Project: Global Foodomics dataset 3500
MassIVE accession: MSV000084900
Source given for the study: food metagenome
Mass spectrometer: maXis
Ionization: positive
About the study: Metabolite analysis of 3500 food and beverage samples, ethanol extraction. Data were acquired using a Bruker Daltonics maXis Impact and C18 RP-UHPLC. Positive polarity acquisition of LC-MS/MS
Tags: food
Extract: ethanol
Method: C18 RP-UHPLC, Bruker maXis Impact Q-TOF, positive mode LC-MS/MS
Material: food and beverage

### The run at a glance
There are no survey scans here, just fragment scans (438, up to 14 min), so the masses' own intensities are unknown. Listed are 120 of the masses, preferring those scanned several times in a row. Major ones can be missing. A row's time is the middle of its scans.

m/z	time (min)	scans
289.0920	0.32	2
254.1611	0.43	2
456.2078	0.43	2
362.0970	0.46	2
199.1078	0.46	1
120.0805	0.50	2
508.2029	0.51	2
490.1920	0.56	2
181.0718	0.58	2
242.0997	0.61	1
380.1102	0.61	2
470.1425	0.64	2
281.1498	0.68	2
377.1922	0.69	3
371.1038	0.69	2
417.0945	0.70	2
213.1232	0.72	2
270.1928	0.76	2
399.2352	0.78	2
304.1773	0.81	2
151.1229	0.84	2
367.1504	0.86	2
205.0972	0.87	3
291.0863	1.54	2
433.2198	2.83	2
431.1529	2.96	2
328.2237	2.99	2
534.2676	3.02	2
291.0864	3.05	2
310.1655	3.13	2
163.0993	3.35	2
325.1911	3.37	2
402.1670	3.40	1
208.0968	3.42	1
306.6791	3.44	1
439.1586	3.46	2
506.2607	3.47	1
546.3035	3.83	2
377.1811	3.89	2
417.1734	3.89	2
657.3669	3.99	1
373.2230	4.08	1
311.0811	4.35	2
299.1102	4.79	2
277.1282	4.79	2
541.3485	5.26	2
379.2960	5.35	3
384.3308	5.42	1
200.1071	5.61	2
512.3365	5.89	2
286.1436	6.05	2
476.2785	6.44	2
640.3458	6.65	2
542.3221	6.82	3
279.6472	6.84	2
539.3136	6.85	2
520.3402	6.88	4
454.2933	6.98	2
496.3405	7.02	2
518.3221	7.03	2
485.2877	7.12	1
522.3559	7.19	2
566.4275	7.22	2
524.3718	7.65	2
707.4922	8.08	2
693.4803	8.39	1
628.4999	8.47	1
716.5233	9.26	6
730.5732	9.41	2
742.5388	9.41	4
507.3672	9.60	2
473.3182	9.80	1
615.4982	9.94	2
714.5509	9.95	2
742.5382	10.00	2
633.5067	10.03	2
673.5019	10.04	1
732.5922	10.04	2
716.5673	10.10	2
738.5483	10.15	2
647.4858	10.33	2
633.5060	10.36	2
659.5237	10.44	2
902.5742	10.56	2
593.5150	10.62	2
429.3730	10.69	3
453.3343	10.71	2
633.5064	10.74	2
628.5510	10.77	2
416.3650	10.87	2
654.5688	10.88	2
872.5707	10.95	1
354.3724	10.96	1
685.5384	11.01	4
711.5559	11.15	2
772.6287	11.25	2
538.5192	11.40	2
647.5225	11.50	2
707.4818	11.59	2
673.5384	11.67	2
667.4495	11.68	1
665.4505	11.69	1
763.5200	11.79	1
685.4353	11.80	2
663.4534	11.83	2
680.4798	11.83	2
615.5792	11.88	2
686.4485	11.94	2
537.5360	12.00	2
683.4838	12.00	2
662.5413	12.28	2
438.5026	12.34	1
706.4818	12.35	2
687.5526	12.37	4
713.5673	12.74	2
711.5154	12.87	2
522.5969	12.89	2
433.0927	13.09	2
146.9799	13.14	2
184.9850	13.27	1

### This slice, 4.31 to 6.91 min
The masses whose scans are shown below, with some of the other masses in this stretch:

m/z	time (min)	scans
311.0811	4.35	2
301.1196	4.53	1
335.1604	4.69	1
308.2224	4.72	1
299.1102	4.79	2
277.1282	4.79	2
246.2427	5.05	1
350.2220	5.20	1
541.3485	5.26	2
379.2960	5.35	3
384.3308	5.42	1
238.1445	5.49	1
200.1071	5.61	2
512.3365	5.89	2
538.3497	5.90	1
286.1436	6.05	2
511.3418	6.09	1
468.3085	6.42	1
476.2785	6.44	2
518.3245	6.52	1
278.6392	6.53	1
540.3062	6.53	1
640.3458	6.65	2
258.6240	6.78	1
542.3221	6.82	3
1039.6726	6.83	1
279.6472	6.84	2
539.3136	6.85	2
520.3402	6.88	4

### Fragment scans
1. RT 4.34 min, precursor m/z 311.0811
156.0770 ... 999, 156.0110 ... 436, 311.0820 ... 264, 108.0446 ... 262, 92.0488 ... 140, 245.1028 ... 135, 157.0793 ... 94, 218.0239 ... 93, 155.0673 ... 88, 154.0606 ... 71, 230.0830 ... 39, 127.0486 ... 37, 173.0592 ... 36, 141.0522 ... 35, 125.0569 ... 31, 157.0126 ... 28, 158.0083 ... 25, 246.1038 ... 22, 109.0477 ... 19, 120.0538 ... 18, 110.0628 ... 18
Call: Likely Sulfadimethoxine, COc1cc(NS(=O)(=O)c2ccc(N)cc2)nc(OC)n1 (C12H14N4O4S, [M+H]+). Class: Benzene and substituted derivatives.
Candidates for C12H14N4O4S [M+H]+, with the chance of each:
Sulfadimethoxine, COc1cc(NS(=O)(=O)c2ccc(N)cc2)nc(OC)n1: 79%
sulphamoprine, COc1cc(OC)nc(NS(=O)(=O)c2ccc(N)cc2)n1: 9%
Sulfadoxine, COc1ncnc(NS(=O)(=O)c2ccc(N)cc2)c1OC: 5%
none of these: 7%

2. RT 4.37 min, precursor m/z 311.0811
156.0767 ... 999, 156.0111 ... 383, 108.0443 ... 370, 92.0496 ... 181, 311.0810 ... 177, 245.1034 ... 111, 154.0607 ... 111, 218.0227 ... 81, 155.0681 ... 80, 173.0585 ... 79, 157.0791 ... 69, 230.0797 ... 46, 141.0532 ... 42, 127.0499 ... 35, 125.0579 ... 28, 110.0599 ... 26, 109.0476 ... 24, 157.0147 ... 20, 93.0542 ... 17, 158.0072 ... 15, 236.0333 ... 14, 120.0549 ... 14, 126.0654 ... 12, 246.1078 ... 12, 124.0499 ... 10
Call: Likely Sulfadimethoxine, COc1cc(NS(=O)(=O)c2ccc(N)cc2)nc(OC)n1 (C12H14N4O4S, [M+H]+).
Candidates for C12H14N4O4S [M+H]+, with the chance of each:
Sulfadimethoxine, COc1cc(NS(=O)(=O)c2ccc(N)cc2)nc(OC)n1: 79%
sulphamoprine, COc1cc(OC)nc(NS(=O)(=O)c2ccc(N)cc2)n1: 9%
Sulfadoxine, COc1ncnc(NS(=O)(=O)c2ccc(N)cc2)c1OC: 5%
none of these: 7%

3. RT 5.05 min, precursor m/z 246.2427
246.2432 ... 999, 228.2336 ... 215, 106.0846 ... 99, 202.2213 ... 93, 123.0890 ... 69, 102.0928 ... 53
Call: Composition C14H32NO2+; not identified further.

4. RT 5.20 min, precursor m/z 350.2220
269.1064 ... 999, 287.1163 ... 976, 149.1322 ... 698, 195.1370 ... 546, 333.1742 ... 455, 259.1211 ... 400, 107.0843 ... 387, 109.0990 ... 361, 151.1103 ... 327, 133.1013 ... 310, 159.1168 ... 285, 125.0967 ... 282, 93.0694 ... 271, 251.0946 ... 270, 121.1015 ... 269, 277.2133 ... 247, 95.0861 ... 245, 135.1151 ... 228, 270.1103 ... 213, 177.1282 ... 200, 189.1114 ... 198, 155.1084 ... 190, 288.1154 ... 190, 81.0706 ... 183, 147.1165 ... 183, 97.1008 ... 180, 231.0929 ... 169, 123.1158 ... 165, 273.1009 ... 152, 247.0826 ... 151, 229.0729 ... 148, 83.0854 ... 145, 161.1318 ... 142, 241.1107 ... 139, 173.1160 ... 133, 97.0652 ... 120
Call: Small ions: 159.1168 C12H15+, 149.1322 C11H17+, 133.1013 C10H13+, 121.1015 C9H13+, 93.0694 C7H9+. No formula scored well. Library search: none.

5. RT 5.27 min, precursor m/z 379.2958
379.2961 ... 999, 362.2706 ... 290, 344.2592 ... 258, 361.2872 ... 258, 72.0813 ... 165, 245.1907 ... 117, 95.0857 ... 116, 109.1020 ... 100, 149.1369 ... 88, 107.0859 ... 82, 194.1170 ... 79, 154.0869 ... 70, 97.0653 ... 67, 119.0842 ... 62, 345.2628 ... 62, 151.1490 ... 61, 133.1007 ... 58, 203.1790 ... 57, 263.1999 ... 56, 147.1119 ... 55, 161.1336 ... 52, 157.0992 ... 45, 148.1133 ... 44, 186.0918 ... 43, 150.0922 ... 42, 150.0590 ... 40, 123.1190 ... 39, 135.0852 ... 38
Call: Tentative composition C22H39N2O3+.

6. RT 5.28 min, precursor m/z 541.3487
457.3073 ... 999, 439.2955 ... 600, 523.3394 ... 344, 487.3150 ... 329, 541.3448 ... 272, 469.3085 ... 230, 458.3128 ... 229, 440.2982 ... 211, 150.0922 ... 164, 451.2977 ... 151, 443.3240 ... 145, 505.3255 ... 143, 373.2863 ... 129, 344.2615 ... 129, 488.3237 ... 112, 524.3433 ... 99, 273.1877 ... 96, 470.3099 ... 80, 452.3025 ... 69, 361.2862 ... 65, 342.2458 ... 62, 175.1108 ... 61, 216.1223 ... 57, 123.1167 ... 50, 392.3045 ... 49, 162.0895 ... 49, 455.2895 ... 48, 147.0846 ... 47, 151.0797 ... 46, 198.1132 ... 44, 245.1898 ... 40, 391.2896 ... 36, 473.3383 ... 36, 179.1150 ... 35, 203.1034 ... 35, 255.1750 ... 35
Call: Losses from the precursor: 2 H2O to 505.3255, 3 H2O to 487.3150. C28H49N2O8+; most likely C28H48N2O8 as [M+H]+. No structure assigned.

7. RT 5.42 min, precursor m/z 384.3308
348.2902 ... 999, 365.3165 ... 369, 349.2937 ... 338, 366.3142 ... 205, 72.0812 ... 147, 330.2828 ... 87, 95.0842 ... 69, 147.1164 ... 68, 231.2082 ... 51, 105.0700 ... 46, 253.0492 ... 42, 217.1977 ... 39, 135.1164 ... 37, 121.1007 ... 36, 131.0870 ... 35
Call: Small ions: 147.1164 C11H15+, 72.0812 C4H10N+. No formula scored well. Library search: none.

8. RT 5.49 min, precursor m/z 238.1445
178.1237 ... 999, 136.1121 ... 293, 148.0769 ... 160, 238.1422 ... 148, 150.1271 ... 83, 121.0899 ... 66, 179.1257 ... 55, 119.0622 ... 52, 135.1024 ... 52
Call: Losses from the precursor: C2H4O2 to 178.1237. Composition C13H20NO3+; not identified further. A better scan would help confirm this.

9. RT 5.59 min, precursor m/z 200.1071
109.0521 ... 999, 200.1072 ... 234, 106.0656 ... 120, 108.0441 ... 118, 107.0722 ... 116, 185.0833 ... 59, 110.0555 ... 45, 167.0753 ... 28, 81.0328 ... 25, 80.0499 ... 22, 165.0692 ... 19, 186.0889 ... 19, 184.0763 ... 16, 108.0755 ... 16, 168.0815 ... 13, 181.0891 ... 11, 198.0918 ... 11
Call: [M+H]+ of C13H13NO; a weak lead is 3-(4-methylanilino)phenol, Cc1ccc(Nc2cccc(O)c2)cc1 or something close to it. Class: Benzene and substituted derivatives.

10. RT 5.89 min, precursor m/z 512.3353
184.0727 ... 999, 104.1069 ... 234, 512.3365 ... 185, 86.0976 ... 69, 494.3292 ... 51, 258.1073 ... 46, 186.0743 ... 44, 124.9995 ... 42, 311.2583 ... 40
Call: Tentatively the lipid LPC 16:0;O (C24H50NO8P, [M+H]+).

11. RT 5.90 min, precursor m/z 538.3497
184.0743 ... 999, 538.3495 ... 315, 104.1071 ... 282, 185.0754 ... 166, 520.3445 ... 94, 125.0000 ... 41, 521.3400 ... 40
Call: Composition C26H53NO8P+; not identified further. A better scan would help confirm this.

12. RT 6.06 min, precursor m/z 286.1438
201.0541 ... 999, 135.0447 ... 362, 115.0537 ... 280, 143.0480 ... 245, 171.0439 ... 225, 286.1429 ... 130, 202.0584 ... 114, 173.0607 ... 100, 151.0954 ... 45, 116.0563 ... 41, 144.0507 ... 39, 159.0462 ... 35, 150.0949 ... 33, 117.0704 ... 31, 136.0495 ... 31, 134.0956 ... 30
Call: Tentative composition C17H20NO3+. A better scan would help confirm this.

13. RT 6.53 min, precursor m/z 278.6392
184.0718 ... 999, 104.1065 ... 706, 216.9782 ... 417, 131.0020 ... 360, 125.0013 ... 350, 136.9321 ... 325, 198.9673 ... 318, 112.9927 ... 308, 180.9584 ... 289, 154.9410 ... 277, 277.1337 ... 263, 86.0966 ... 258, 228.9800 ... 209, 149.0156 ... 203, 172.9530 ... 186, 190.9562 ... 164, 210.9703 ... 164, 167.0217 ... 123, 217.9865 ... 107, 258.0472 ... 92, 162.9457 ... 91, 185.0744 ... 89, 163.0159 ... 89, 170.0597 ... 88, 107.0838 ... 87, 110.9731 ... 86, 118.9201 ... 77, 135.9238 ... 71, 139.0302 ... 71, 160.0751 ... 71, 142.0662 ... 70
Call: No formula scored well. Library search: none.

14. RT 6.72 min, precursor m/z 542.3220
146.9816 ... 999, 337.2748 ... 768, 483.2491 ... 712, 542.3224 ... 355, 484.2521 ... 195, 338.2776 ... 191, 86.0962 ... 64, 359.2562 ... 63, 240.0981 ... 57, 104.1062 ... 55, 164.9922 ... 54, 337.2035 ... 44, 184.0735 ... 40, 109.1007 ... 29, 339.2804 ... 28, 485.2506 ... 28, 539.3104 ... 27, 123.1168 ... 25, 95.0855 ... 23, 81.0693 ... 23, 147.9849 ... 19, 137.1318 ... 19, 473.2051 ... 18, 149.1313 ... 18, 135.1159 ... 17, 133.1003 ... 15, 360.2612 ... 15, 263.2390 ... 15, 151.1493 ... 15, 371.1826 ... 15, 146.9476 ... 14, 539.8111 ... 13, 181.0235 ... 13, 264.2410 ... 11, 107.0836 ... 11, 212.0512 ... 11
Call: C26H50NNaO7P+; most likely C26H50NO7P as [M+Na]+. No structure assigned. Class: Glycerophospholipids.

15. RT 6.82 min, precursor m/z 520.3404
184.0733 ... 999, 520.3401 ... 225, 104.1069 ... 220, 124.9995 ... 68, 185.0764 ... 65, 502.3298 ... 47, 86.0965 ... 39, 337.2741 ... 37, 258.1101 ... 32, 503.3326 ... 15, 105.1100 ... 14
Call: Comes out with scan 14, and together they fit one molecule, C26H50NO7P, as [M+Na]+ there and [M+H]+ here. Level 3: LPC 18:2 | C26H50NO7P | [M+H]+.

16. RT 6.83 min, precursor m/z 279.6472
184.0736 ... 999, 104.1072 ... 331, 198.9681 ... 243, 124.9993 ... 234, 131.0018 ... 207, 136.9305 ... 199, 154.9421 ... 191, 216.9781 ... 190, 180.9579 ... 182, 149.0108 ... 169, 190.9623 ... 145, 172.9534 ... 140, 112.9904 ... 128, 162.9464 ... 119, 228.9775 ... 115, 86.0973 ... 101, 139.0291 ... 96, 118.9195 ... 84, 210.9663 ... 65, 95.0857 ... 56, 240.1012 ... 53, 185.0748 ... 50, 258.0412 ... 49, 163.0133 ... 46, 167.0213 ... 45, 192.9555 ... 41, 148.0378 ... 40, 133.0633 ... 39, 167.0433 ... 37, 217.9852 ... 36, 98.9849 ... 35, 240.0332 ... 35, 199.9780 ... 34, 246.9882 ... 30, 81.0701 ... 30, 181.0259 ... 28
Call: Reads as inorganic or metal-containing ion. A better scan would help confirm this.

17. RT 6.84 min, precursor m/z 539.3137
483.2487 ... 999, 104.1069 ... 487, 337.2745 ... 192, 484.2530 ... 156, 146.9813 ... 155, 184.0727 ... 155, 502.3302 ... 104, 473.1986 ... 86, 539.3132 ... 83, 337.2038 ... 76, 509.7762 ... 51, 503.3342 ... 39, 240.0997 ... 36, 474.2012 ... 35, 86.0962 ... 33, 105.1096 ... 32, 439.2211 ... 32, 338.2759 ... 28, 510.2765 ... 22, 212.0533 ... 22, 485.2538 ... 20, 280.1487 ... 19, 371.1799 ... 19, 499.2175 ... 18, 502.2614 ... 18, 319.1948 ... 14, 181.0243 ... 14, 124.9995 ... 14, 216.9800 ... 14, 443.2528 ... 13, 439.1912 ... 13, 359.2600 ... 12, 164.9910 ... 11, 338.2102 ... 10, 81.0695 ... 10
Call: Losses from the precursor: C4H8 to 483.2487. Small ions: 104.1069 C5H14NO+. Possible markers: 104.1069 (choline). No formula scored well. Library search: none.

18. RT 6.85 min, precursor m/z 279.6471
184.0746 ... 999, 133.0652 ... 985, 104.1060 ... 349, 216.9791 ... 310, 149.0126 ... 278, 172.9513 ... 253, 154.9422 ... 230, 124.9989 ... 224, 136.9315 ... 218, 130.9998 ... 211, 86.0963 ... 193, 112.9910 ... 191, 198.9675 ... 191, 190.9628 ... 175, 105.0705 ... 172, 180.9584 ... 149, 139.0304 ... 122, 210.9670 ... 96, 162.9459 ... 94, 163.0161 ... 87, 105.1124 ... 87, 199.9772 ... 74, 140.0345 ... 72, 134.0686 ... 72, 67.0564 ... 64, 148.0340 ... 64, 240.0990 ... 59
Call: Reads as inorganic or metal-containing ion. A better scan would help confirm this.

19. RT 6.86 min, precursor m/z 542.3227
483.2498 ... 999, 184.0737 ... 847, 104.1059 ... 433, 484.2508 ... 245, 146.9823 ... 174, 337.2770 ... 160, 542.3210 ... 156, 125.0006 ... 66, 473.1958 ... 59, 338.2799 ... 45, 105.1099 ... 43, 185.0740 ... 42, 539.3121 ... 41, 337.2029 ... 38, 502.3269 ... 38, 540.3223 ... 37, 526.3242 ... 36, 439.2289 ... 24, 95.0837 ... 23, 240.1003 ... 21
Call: Comes out with scan 15, and the two masses fit one molecule, C26H50NO7P, as [M+H]+ there and [M+Na]+ here. Without that clue: Probably LPC 20:5, C28H48NO7P, as [M+H]+. A better scan would help confirm this.

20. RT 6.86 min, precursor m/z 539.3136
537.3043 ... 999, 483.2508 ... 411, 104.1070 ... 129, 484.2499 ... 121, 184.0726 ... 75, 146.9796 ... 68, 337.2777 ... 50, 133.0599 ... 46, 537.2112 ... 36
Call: Losses from the precursor: C4H8 to 483.2508. Small ions: 104.1070 C5H14NO+. No formula scored well. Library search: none.

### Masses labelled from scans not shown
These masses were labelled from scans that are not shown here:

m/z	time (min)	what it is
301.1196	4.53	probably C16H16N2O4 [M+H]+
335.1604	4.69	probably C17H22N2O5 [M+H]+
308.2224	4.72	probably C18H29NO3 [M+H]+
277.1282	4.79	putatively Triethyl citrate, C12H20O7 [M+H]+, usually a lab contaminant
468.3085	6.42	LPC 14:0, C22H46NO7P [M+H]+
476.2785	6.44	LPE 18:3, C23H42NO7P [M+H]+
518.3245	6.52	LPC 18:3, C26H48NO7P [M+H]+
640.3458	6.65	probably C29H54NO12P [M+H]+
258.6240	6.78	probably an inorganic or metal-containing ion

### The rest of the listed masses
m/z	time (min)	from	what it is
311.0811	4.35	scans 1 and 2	likely Sulfadimethoxine, C12H14N4O4S [M+H]+, often an added standard
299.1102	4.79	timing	probably [M+Na]+ of the molecule that gives 277.1282 (putatively Triethyl citrate), usually a lab contaminant
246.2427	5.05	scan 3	probably C14H32NO2+
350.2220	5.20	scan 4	unknown
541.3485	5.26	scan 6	probably C28H48N2O8 [M+H]+
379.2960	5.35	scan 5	tentatively C22H39N2O3+
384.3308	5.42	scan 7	unknown
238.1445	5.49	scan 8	probably C13H20NO3+
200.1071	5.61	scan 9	tentatively 3-(4-methylanilino)phenol or an isomer, C13H13NO [M+H]+
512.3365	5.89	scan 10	tentatively LPC 16:0;O, C24H50NO8P [M+H]+
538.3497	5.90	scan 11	probably C26H53NO8P+
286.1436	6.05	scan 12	tentatively C17H20NO3+
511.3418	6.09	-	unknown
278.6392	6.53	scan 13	unknown
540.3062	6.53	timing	probably [M+Na]+ of the molecule that gives 518.3245 (LPC 18:3)
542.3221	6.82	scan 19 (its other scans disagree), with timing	likely LPC 20:5, C28H48NO7P [M+H]+, though it may just be [M+Na]+ of the molecule that gives 520.3402 (LPC 18:2)
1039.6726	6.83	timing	probably [2M+H]+ of the molecule that gives 520.3402 (LPC 18:2)
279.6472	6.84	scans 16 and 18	probably an inorganic or metal-containing ion
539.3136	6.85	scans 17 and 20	unknown
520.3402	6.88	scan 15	LPC 18:2, C26H50NO7P [M+H]+

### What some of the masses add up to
- At 4.79 min, 2 masses probably come from one molecule, putatively Triethyl citrate (C12H20O7), usually a lab contaminant: 277.1282 [M+H]+ and 299.1102 [M+Na]+.
- At 6.52 min, 2 masses probably come from one molecule, LPC 18:3 (C26H48NO7P): 518.3245 [M+H]+ and 540.3062 [M+Na]+.
- At 6.88 min, 2 masses probably come from one molecule, LPC 18:2 (C26H50NO7P): 520.3402 [M+H]+ and 1039.6726 [2M+H]+.